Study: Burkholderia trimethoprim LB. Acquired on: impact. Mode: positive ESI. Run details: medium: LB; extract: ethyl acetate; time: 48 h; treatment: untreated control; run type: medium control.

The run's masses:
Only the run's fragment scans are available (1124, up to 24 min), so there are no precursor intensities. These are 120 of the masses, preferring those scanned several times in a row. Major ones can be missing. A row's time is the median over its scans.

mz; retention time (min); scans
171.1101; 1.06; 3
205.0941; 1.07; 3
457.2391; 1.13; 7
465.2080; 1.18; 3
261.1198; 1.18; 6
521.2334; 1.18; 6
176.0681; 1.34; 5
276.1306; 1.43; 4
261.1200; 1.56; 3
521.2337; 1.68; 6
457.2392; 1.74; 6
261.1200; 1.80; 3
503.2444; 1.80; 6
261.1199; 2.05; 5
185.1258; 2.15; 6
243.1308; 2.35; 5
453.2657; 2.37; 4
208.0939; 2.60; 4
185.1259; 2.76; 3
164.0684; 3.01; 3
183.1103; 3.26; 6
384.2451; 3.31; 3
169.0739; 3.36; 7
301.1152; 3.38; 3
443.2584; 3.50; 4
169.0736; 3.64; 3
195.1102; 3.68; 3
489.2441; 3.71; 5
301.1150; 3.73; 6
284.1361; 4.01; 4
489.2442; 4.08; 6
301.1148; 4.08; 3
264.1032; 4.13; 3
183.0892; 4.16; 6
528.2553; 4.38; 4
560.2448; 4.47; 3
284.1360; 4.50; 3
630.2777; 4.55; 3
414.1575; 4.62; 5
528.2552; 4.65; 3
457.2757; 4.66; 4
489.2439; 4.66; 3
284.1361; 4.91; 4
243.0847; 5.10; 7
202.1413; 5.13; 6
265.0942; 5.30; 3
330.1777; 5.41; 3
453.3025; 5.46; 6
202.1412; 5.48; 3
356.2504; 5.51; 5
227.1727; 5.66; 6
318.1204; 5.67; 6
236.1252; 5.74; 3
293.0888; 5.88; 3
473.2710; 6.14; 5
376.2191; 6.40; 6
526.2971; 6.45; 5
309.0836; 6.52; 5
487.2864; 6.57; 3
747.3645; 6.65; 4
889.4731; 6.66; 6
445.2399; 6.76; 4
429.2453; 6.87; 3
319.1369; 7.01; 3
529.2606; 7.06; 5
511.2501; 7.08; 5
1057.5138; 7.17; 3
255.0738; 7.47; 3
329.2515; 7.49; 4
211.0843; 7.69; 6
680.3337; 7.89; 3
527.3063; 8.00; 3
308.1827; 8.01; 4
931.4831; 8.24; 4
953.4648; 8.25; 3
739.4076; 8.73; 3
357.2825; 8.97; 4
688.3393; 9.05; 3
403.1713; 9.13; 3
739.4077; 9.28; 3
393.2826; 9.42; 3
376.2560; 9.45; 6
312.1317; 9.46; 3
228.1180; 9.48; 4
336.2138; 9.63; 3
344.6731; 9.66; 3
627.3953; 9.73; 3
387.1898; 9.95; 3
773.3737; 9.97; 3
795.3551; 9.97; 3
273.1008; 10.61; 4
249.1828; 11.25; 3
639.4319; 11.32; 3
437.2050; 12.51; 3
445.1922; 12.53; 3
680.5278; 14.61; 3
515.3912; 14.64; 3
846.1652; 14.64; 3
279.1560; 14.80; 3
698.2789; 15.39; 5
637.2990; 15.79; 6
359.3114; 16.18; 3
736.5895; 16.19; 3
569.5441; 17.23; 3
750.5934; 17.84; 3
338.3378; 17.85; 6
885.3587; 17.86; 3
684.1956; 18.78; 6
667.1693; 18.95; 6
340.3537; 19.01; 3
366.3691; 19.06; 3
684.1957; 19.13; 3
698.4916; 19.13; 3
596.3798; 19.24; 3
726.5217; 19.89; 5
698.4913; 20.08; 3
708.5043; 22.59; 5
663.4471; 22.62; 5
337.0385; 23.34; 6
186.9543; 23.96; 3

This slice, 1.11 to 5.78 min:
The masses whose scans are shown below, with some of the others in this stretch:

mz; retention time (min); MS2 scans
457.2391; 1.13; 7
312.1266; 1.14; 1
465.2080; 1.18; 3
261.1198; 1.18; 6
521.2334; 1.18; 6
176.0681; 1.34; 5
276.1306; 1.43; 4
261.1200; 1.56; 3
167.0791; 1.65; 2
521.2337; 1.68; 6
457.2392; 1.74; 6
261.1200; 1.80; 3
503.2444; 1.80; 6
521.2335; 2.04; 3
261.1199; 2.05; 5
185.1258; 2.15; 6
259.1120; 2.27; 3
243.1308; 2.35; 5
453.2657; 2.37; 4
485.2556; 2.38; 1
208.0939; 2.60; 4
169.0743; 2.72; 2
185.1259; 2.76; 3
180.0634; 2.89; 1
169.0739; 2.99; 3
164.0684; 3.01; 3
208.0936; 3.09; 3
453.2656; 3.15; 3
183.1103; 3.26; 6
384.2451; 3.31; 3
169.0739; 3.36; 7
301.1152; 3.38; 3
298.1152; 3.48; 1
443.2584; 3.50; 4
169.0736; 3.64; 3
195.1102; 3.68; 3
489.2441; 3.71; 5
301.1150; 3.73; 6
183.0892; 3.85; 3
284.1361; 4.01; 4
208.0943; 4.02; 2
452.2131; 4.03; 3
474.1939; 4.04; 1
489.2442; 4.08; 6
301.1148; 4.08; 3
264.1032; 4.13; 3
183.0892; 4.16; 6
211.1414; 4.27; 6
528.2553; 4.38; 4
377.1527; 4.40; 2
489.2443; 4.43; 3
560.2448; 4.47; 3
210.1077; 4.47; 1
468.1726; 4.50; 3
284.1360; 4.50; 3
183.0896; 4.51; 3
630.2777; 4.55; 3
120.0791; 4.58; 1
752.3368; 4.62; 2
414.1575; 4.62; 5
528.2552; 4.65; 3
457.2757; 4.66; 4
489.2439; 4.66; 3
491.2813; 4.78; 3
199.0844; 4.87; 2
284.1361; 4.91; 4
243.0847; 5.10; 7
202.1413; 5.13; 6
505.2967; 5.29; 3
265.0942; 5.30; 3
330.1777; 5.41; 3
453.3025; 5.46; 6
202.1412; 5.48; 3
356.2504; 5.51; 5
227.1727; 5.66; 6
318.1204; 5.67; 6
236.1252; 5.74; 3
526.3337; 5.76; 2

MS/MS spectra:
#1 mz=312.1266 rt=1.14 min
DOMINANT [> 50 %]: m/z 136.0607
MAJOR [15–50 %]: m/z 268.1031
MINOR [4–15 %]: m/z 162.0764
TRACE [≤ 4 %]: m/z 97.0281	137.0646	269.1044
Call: Ranked ion formulas (unconfirmed): C11H22NO9+ 0.82. Assuming C11H22NO9+: fragments: 268.1031 C9H18NO8+, 162.0764 C6H12NO4+. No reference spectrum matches.

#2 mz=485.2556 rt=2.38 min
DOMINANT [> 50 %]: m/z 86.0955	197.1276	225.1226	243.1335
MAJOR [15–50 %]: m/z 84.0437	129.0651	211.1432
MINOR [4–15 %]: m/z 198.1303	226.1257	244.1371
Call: Ion formula probably C22H37N4O8+. (p = 0.90).
Annotated peaks:
- 243.1335 C11H19N2O4+
- 225.1226 C11H17N2O3+
- 211.1432 C11H19N2O2+
- 197.1276 C10H17N2O2+
- 129.0651 C5H9N2O2+
- 86.0955 C5H12N+
- 84.0437 C4H6NO+

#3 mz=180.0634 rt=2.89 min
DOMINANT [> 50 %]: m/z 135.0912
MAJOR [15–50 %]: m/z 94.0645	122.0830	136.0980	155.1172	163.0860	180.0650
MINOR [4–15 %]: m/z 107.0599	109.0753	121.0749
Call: Ion formula C9H10NO3+; adduct and structure open. Much of the strong signal is not assigned to this ion.

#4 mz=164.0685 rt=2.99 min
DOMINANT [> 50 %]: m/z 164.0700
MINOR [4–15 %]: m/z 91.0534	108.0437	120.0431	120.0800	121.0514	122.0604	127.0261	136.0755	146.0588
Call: Ion formula C9H10NO2+; adduct and structure open. (p = 1.00).
Annotated peaks:
- 164.0700 C9H10NO2+ (precursor)
- 136.0755 C8H10NO+
- 122.0604 C7H8NO+
- 121.0514 C7H7NO+•
- 120.0800 C8H10N+
- 108.0437 C6H6NO+
- 91.0534 C7H7+

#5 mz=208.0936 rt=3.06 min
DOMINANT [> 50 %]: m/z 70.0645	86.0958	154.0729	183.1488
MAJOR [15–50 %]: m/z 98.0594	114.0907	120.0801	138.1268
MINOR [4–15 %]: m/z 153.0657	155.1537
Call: By mass alone: 153.0657 C7H9N2O2+, 86.0958 C5H12N+, 70.0645 C4H8N+. No formula scored well. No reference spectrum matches.

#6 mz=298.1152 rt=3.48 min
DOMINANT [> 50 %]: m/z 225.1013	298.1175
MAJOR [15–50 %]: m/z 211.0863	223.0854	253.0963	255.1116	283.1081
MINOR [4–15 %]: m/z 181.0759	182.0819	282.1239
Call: Likely formula C16H15N3O3 ([M+H]+, ion C16H16N3O3+). (p = 0.88).
Annotated peaks:
- 298.1175 C16H16N3O3+ (precursor)
- 255.1116 C15H15N2O2+
- 253.0963 C15H13N2O2+
- 225.1013 C14H13N2O+
- 223.0854 C14H11N2O+
- 211.0863 C13H11N2O+
- 182.0819 C9H12NO3+
- 181.0759 C12H9N2+

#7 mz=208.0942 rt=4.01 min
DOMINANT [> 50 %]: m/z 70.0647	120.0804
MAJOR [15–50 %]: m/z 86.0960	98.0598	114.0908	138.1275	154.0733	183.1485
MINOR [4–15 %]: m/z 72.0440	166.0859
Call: Likely N-acetylphenylalanine, CC(=O)NC(Cc1ccccc1)C(=O)O (C11H13NO3, [M+H]+). (p = 0.75).
Annotated peaks:
- 166.0859 C9H12NO2+
- 120.0804 C8H10N+ phenylalanine immonium
- 98.0598 C5H8NO+
- 72.0440 C3H6NO+
- 70.0647 C4H8N+
Ranked candidates for C11H13NO3 [M+H]+:
- 75% N-acetylphenylalanine, CC(=O)NC(Cc1ccccc1)C(=O)O
- 25% none of these

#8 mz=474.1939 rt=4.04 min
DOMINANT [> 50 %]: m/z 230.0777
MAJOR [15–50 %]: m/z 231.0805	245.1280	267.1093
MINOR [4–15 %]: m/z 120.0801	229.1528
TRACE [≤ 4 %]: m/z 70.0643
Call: No formula scored well. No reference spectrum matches.

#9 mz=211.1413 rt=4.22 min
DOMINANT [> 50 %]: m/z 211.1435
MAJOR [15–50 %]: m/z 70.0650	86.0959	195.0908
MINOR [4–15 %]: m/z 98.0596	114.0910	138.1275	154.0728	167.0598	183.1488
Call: Ion formula C11H19N2O2+; adduct and structure open. (p = 0.96). Class: Carboxylic acids and derivatives.
Annotated peaks:
- 211.1435 C11H19N2O2+ (precursor)
- 183.1488 C10H19N2O+
- 154.0728 C7H10N2O2+•
- 138.1275 C9H16N+
- 114.0910 C6H12NO+
- 98.0596 C5H8NO+
- 86.0959 C5H12N+
- 70.0650 C4H8N+

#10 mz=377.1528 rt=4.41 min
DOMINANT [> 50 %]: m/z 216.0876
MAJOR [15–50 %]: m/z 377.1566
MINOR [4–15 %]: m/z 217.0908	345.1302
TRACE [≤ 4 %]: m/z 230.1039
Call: Likely formula C16H20N6O5 ([M+H]+, ion C16H21N6O5+). (p = 0.75).
Annotated peaks:
- 377.1566 C16H21N6O5+ (precursor)
- 345.1302 C15H17N6O4+
- 216.0876 C10H10N5O+
Ranked candidates for C16H20N6O5 [M+H]+:
- 48% COC(=O)NC(CCc1c(C)nc2n(C)c3nc[nH]c3c(=O)n12)C(=O)OC
- 52% none of these

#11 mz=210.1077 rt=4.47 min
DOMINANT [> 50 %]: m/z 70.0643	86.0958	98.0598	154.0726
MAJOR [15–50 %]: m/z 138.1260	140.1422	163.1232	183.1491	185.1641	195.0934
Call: By mass alone: 86.0958 C5H12N+, 70.0643 C4H8N+. No formula scored well. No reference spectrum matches.

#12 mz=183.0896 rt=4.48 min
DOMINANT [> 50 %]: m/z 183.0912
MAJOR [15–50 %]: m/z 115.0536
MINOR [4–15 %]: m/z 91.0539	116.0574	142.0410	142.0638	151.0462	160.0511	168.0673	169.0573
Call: Ion formula C12H11N2+; adduct and structure open.

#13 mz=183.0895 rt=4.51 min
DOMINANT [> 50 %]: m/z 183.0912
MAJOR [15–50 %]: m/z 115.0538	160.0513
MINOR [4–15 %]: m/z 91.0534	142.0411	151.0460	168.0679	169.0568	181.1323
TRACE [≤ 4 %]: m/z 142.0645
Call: [M+H]+ of C12H10N2: Harman, Cc1nccc2c1[nH]c1ccccc12.

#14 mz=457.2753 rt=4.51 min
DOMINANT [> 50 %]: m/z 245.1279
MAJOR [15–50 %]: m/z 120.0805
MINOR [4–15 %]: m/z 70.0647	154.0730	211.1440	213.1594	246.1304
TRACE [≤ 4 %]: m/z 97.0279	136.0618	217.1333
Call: By mass alone: 120.0805 C8H10N+, 70.0647 C4H8N+. No formula scored well. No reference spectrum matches.

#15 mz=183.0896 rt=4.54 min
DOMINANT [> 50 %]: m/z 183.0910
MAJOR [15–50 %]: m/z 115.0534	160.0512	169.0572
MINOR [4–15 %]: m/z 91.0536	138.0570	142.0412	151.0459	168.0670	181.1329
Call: Ion formula probably C12H11N2+. This scan alone may not settle the call.

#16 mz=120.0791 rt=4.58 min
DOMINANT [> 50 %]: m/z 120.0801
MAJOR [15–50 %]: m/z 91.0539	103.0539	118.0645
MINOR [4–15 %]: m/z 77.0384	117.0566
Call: Ion formula probably C8H10N+. May be an in-source fragment. (p = 0.86).
Annotated peaks:
- 120.0801 C8H10N+ (precursor)
- 103.0539 C8H7+
- 91.0539 C7H7+
- 77.0384 C6H5+

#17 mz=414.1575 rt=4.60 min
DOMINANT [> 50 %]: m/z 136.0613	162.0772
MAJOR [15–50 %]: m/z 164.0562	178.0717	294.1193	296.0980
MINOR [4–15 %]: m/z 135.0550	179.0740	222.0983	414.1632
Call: No formula scored well. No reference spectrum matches.

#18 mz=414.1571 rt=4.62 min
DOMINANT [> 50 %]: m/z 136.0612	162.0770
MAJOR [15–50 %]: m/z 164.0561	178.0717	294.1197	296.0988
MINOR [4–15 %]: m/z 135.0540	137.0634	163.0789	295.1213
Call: No formula scored well. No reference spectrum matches.

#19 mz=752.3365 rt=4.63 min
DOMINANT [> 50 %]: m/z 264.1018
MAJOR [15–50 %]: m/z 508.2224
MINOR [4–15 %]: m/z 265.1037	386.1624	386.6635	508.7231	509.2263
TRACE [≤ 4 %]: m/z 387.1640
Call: Likely formula C35H51N7O8S ([M+Na]+, ion C35H51N7NaO8S+). (p = 0.84) Class: Carboxylic acids and derivatives. This ion alone may not settle the call.

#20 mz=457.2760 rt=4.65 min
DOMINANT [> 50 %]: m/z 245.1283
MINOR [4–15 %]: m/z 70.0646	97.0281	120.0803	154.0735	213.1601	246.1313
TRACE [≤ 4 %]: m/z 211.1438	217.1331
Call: By mass alone: 120.0803 C8H10N+, 70.0646 C4H8N+. No formula scored well. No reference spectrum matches.

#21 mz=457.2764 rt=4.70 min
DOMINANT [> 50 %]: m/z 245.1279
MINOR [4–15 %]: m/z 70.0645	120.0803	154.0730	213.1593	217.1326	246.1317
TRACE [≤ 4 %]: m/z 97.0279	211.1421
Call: Ion formula probably C25H37N4O4+. This ion alone may not settle the call. (p = 0.70).
Annotated peaks:
- 245.1279 C14H17N2O2+
- 217.1326 C13H17N2O+
- 213.1593 C11H21N2O2+
- 120.0803 C8H10N+
- 70.0645 C4H8N+

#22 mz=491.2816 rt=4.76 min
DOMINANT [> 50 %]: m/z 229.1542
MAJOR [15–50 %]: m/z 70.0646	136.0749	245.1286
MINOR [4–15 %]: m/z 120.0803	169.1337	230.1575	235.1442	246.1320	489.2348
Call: [M+H]+ of C25H38N4O6; a weak lead is tyrosyl-l-valyl-l-prolyl-l-leucine, CC(C)CC(NC(=O)C1CCCN1C(=O)C(NC(=O)C(N)Cc1ccc(O)cc1)C(C)C)C(=O)O or something close to it. (p = 0.52).
Annotated peaks:
- 245.1286 C14H17N2O2+
- 235.1442 C13H19N2O2+
- 229.1542 C11H21N2O3+
- 169.1337 C9H17N2O+
- 136.0749 C8H10NO+
- 120.0803 C8H10N+
- 70.0646 C4H8N+
Ranked candidates for C25H38N4O6 [M+H]+:
- 43% tyrosyl-l-valyl-l-prolyl-l-leucine, CC(C)CC(NC(=O)C1CCCN1C(=O)C(NC(=O)C(N)Cc1ccc(O)cc1)C(C)C)C(=O)O
- 4% CCC(C)C(NC(=O)C1CCCN1C(=O)C(NC(=O)C(N)Cc1ccc(O)cc1)C(C)C)C(=O)O (in silico)
- 53% none of these

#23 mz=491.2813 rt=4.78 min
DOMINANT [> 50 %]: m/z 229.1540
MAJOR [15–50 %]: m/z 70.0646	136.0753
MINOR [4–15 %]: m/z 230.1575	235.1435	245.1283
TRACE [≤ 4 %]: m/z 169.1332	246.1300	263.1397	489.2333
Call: [M+H]+ of C25H38N4O6; a weak lead is tyrosyl-l-valyl-l-prolyl-l-leucine, CC(C)CC(NC(=O)C1CCCN1C(=O)C(NC(=O)C(N)Cc1ccc(O)cc1)C(C)C)C(=O)O or something close to it. (p = 0.52).
Annotated peaks:
- 245.1283 C14H17N2O2+
- 235.1435 C13H19N2O2+
- 229.1540 C11H21N2O3+
- 136.0753 C8H10NO+
- 70.0646 C4H8N+
Ranked candidates for C25H38N4O6 [M+H]+:
- 44% tyrosyl-l-valyl-l-prolyl-l-leucine, CC(C)CC(NC(=O)C1CCCN1C(=O)C(NC(=O)C(N)Cc1ccc(O)cc1)C(C)C)C(=O)O
- 4% CCC(C)C(NC(=O)C1CCCN1C(=O)C(NC(=O)C(N)Cc1ccc(O)cc1)C(C)C)C(=O)O (in silico)
- 52% none of these

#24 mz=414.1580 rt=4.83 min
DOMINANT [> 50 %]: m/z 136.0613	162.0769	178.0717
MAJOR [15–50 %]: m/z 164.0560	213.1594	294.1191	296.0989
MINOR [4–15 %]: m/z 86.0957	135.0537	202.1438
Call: By mass alone: 86.0957 C5H12N+. No formula scored well. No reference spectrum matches.

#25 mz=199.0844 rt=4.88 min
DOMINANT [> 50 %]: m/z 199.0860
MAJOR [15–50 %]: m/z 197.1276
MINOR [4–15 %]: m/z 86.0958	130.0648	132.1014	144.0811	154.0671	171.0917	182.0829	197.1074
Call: Ion formula probably C12H11N2O+.

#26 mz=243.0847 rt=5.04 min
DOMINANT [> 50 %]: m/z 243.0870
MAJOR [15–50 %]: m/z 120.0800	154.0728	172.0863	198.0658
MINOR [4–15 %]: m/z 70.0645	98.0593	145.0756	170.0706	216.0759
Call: Likely lumichrome, Cc1cc2nc3[nH]c(=O)[nH]c(=O)c3nc2cc1C (C12H10N4O2, [M+H]+). (p = 0.88). Class: Pteridines and derivatives.
Annotated peaks:
- 243.0870 C12H11N4O2+ (precursor)
- 216.0759 C11H10N3O2+
- 198.0658 C11H8N3O+
- 172.0863 C10H10N3+
- 170.0706 C10H8N3+
- 145.0756 C9H9N2+
Ranked candidates for C12H10N4O2 [M+H]+:
- 88% lumichrome, Cc1cc2nc3[nH]c(=O)[nH]c(=O)c3nc2cc1C
- 12% none of these

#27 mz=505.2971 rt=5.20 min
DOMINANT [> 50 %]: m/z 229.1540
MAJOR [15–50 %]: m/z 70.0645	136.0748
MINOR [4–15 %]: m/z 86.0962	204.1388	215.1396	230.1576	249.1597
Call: [M+H]+ of C26H40N4O6; a weak lead is CCC(C)C(NC(=O)C1CCCN1C(=O)C(NC(=O)C(N)Cc1ccc(O)cc1)C(C)CC)C(=O)O or something close to it. (p = 0.53).
Annotated peaks:
- 249.1597 C14H21N2O2+
- 229.1540 C11H21N2O3+
- 215.1396 C10H19N2O3+
- 204.1388 C13H18NO+
- 136.0748 C8H10NO+
- 86.0962 C5H12N+
- 70.0645 C4H8N+

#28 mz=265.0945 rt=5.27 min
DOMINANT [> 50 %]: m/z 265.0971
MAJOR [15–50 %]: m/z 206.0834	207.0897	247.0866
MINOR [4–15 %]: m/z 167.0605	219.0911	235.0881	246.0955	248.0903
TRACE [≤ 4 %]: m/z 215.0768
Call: Likely Perlolyrine, OCc1ccc(-c2nccc3c2[nH]c2ccccc23)o1 (C16H12N2O2, [M+H]+). (p = 0.73).
Annotated peaks:
- 265.0971 C16H13N2O2+ (precursor)
- 247.0866 C16H11N2O+
- 219.0911 C15H11N2+
- 206.0834 C14H10N2+•
- 167.0605 C11H7N2+ from *c1nccc2c1[nH]c1ccccc12
Ranked candidates for C16H12N2O2 [M+H]+:
- 73% Perlolyrine, OCc1ccc(-c2nccc3c2[nH]c2ccccc23)o1
- 27% none of these

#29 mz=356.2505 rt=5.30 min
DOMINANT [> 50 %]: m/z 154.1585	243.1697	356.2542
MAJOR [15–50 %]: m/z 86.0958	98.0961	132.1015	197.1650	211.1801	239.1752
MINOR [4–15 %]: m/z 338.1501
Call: Likely formula C18H33N3O4 ([M+H]+, ion C18H34N3O4+). (p = 0.78). Class: Carboxylic acids and derivatives.
Annotated peaks:
- 356.2542 C18H34N3O4+ (precursor)
- 243.1697 C12H23N2O3+
- 239.1752 C13H23N2O2+
- 211.1801 C12H23N2O+
- 197.1650 C11H21N2O+
- 154.1585 C10H20N+
- 132.1015 C6H14NO2+
- 98.0961 C6H12N+
- 86.0958 C5H12N+

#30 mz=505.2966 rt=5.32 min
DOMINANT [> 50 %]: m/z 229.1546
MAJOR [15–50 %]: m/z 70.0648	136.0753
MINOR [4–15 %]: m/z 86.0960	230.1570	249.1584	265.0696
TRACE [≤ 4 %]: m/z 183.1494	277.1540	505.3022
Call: [M+H]+ of C26H40N4O6; a weak lead is CCC(C)C(NC(=O)C1CCCN1C(=O)C(NC(=O)C(N)Cc1ccc(O)cc1)C(C)CC)C(=O)O or something close to it. (p = 0.53).
Annotated peaks:
- 505.3022 C26H41N4O6+ (precursor)
- 265.0696 C13H13O6+
- 249.1584 C14H21N2O2+
- 229.1546 C11H21N2O3+
- 136.0753 C8H10NO+
- 86.0960 C5H12N+
- 70.0648 C4H8N+

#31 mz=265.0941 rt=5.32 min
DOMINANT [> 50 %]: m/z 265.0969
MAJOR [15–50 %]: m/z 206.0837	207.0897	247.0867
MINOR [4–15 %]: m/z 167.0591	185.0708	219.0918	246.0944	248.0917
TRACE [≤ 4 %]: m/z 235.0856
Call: Likely Perlolyrine, OCc1ccc(-c2nccc3c2[nH]c2ccccc23)o1 (C16H12N2O2, [M+H]+). (p = 0.74).
Annotated peaks:
- 265.0969 C16H13N2O2+ (precursor)
- 247.0867 C16H11N2O+
- 235.0856 C15H11N2O+
- 219.0918 C15H11N2+
- 206.0837 C14H10N2+•
- 185.0708 C11H9N2O+
Ranked candidates for C16H12N2O2 [M+H]+:
- 74% Perlolyrine, OCc1ccc(-c2nccc3c2[nH]c2ccccc23)o1
- 26% none of these

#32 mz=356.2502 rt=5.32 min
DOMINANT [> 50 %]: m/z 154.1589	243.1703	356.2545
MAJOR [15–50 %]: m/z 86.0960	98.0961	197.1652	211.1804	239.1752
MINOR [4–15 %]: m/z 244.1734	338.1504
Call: Likely formula C18H33N3O4 ([M+H]+, ion C18H34N3O4+). (p = 0.78).
Annotated peaks:
- 356.2545 C18H34N3O4+ (precursor)
- 243.1703 C12H23N2O3+
- 239.1752 C13H23N2O2+
- 211.1804 C12H23N2O+
- 197.1652 C11H21N2O+
- 154.1589 C10H20N+
- 98.0961 C6H12N+
- 86.0960 C5H12N+

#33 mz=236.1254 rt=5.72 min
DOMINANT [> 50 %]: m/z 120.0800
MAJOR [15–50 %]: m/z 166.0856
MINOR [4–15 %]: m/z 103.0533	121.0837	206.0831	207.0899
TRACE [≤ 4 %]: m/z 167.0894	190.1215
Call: Tentatively Phe-C4:0, CCCC(=O)NC(Cc1ccccc1)C(=O)O (C13H17NO3, [M+H]+). (p = 0.52).
Annotated peaks:
- 166.0856 C9H12NO2+
- 120.0800 C8H10N+
- 103.0533 C8H7+
Ranked candidates for C13H17NO3 [M+H]+:
- 52% Phe-C4:0, CCCC(=O)NC(Cc1ccccc1)C(=O)O
- 18% 2-(2-methylpropanoylamino)-3-phenylpropanoic acid, CC(C)C(=O)NC(Cc1ccccc1)C(=O)O
- 30% none of these

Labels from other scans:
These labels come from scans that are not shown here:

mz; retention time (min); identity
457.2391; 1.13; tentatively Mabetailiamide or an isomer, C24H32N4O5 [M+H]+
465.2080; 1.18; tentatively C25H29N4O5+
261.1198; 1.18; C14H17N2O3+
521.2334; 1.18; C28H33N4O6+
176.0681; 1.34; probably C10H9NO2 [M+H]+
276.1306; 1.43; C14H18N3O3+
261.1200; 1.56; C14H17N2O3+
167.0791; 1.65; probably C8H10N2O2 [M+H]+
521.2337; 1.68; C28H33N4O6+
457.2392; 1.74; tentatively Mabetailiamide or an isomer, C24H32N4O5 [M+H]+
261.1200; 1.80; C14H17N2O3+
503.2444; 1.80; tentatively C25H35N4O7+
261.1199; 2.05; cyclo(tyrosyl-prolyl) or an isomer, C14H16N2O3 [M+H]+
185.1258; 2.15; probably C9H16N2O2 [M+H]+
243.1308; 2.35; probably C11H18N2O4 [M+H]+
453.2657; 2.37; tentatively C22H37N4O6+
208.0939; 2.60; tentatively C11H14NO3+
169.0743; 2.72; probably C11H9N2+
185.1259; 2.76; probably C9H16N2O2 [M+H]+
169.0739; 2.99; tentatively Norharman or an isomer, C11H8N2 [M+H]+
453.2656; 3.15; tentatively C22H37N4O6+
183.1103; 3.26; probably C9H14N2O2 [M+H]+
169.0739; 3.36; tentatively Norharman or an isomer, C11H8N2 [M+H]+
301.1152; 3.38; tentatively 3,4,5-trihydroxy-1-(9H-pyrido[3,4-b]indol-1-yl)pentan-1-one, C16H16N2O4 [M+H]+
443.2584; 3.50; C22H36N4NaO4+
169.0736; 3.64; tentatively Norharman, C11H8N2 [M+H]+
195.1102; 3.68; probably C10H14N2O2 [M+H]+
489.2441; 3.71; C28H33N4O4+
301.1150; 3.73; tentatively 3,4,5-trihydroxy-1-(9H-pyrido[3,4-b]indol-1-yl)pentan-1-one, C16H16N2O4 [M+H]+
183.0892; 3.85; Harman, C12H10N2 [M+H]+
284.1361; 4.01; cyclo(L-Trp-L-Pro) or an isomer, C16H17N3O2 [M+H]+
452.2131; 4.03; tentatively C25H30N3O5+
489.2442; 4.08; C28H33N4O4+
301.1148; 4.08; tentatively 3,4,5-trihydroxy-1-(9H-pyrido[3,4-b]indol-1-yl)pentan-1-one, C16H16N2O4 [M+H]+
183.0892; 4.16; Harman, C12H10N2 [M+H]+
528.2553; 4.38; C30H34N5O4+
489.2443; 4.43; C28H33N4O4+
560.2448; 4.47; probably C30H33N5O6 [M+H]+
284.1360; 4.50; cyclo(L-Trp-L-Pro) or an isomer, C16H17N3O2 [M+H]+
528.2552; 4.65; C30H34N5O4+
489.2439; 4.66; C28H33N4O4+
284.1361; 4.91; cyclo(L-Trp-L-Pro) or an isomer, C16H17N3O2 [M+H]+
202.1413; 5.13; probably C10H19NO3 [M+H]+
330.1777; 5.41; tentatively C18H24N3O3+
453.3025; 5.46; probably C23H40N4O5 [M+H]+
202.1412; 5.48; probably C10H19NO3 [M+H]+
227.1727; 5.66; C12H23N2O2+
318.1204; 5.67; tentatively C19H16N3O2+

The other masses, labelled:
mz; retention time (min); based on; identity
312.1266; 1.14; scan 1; unlabelled
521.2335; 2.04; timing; probably [2M+H]+ of the molecule that gives 261.1199 (cyclo(tyrosyl-prolyl) or an isomer)
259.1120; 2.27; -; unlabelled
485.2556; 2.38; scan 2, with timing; probably [2M+H]+ of the molecule that gives 243.1308 (C11H18N2O4)
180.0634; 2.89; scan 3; probably C9H10NO3+ (the spectrum may be mixed)
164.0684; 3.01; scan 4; C9H10NO2+
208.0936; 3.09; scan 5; unlabelled
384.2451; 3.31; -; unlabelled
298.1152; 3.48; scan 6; probably C16H15N3O3 [M+H]+
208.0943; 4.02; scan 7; likely N-acetylphenylalanine, C11H13NO3 [M+H]+
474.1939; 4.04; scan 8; unlabelled
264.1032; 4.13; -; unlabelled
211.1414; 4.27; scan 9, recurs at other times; C11H19N2O2+ (perhaps background, or a peak's tail)
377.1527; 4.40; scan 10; probably C16H20N6O5 [M+H]+
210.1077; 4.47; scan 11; unlabelled
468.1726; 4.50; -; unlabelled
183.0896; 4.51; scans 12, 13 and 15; likely Harman, C12H10N2 [M+H]+
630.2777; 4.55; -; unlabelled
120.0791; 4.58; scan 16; tentatively C8H10N+
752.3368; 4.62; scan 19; probably C35H51N7O8S [M+Na]+
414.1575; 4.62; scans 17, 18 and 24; unlabelled
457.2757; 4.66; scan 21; tentatively C25H37N4O4+
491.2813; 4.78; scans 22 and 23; tentatively tyrosyl-l-valyl-l-prolyl-l-leucine or an isomer, C25H38N4O6 [M+H]+
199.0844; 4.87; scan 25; tentatively C12H11N2O+
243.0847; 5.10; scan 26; likely lumichrome, C12H10N4O2 [M+H]+
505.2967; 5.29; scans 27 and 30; tentatively CCC(C)C(NC(=O)C1CCCN1C(=O)C(NC(=O)C(N)Cc1ccc(O)cc1)C(C)CC)C(=O)O or an isomer, C26H40N4O6 [M+H]+
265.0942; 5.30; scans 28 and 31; likely Perlolyrine, C16H12N2O2 [M+H]+
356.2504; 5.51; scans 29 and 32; probably C18H33N3O4 [M+H]+
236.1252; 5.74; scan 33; tentatively Phe-C4:0, C13H17NO3 [M+H]+
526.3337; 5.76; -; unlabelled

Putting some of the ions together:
- At 2.05 min, 2 masses probably come from one molecule, cyclo(tyrosyl-prolyl) or an isomer (C14H16N2O3): 261.1199 [M+H]+ and 521.2335 [2M+H]+.
- At 2.35 min, 2 masses probably come from one molecule, C11H18N2O4: 243.1308 [M+H]+ and 485.2556 [2M+H]+.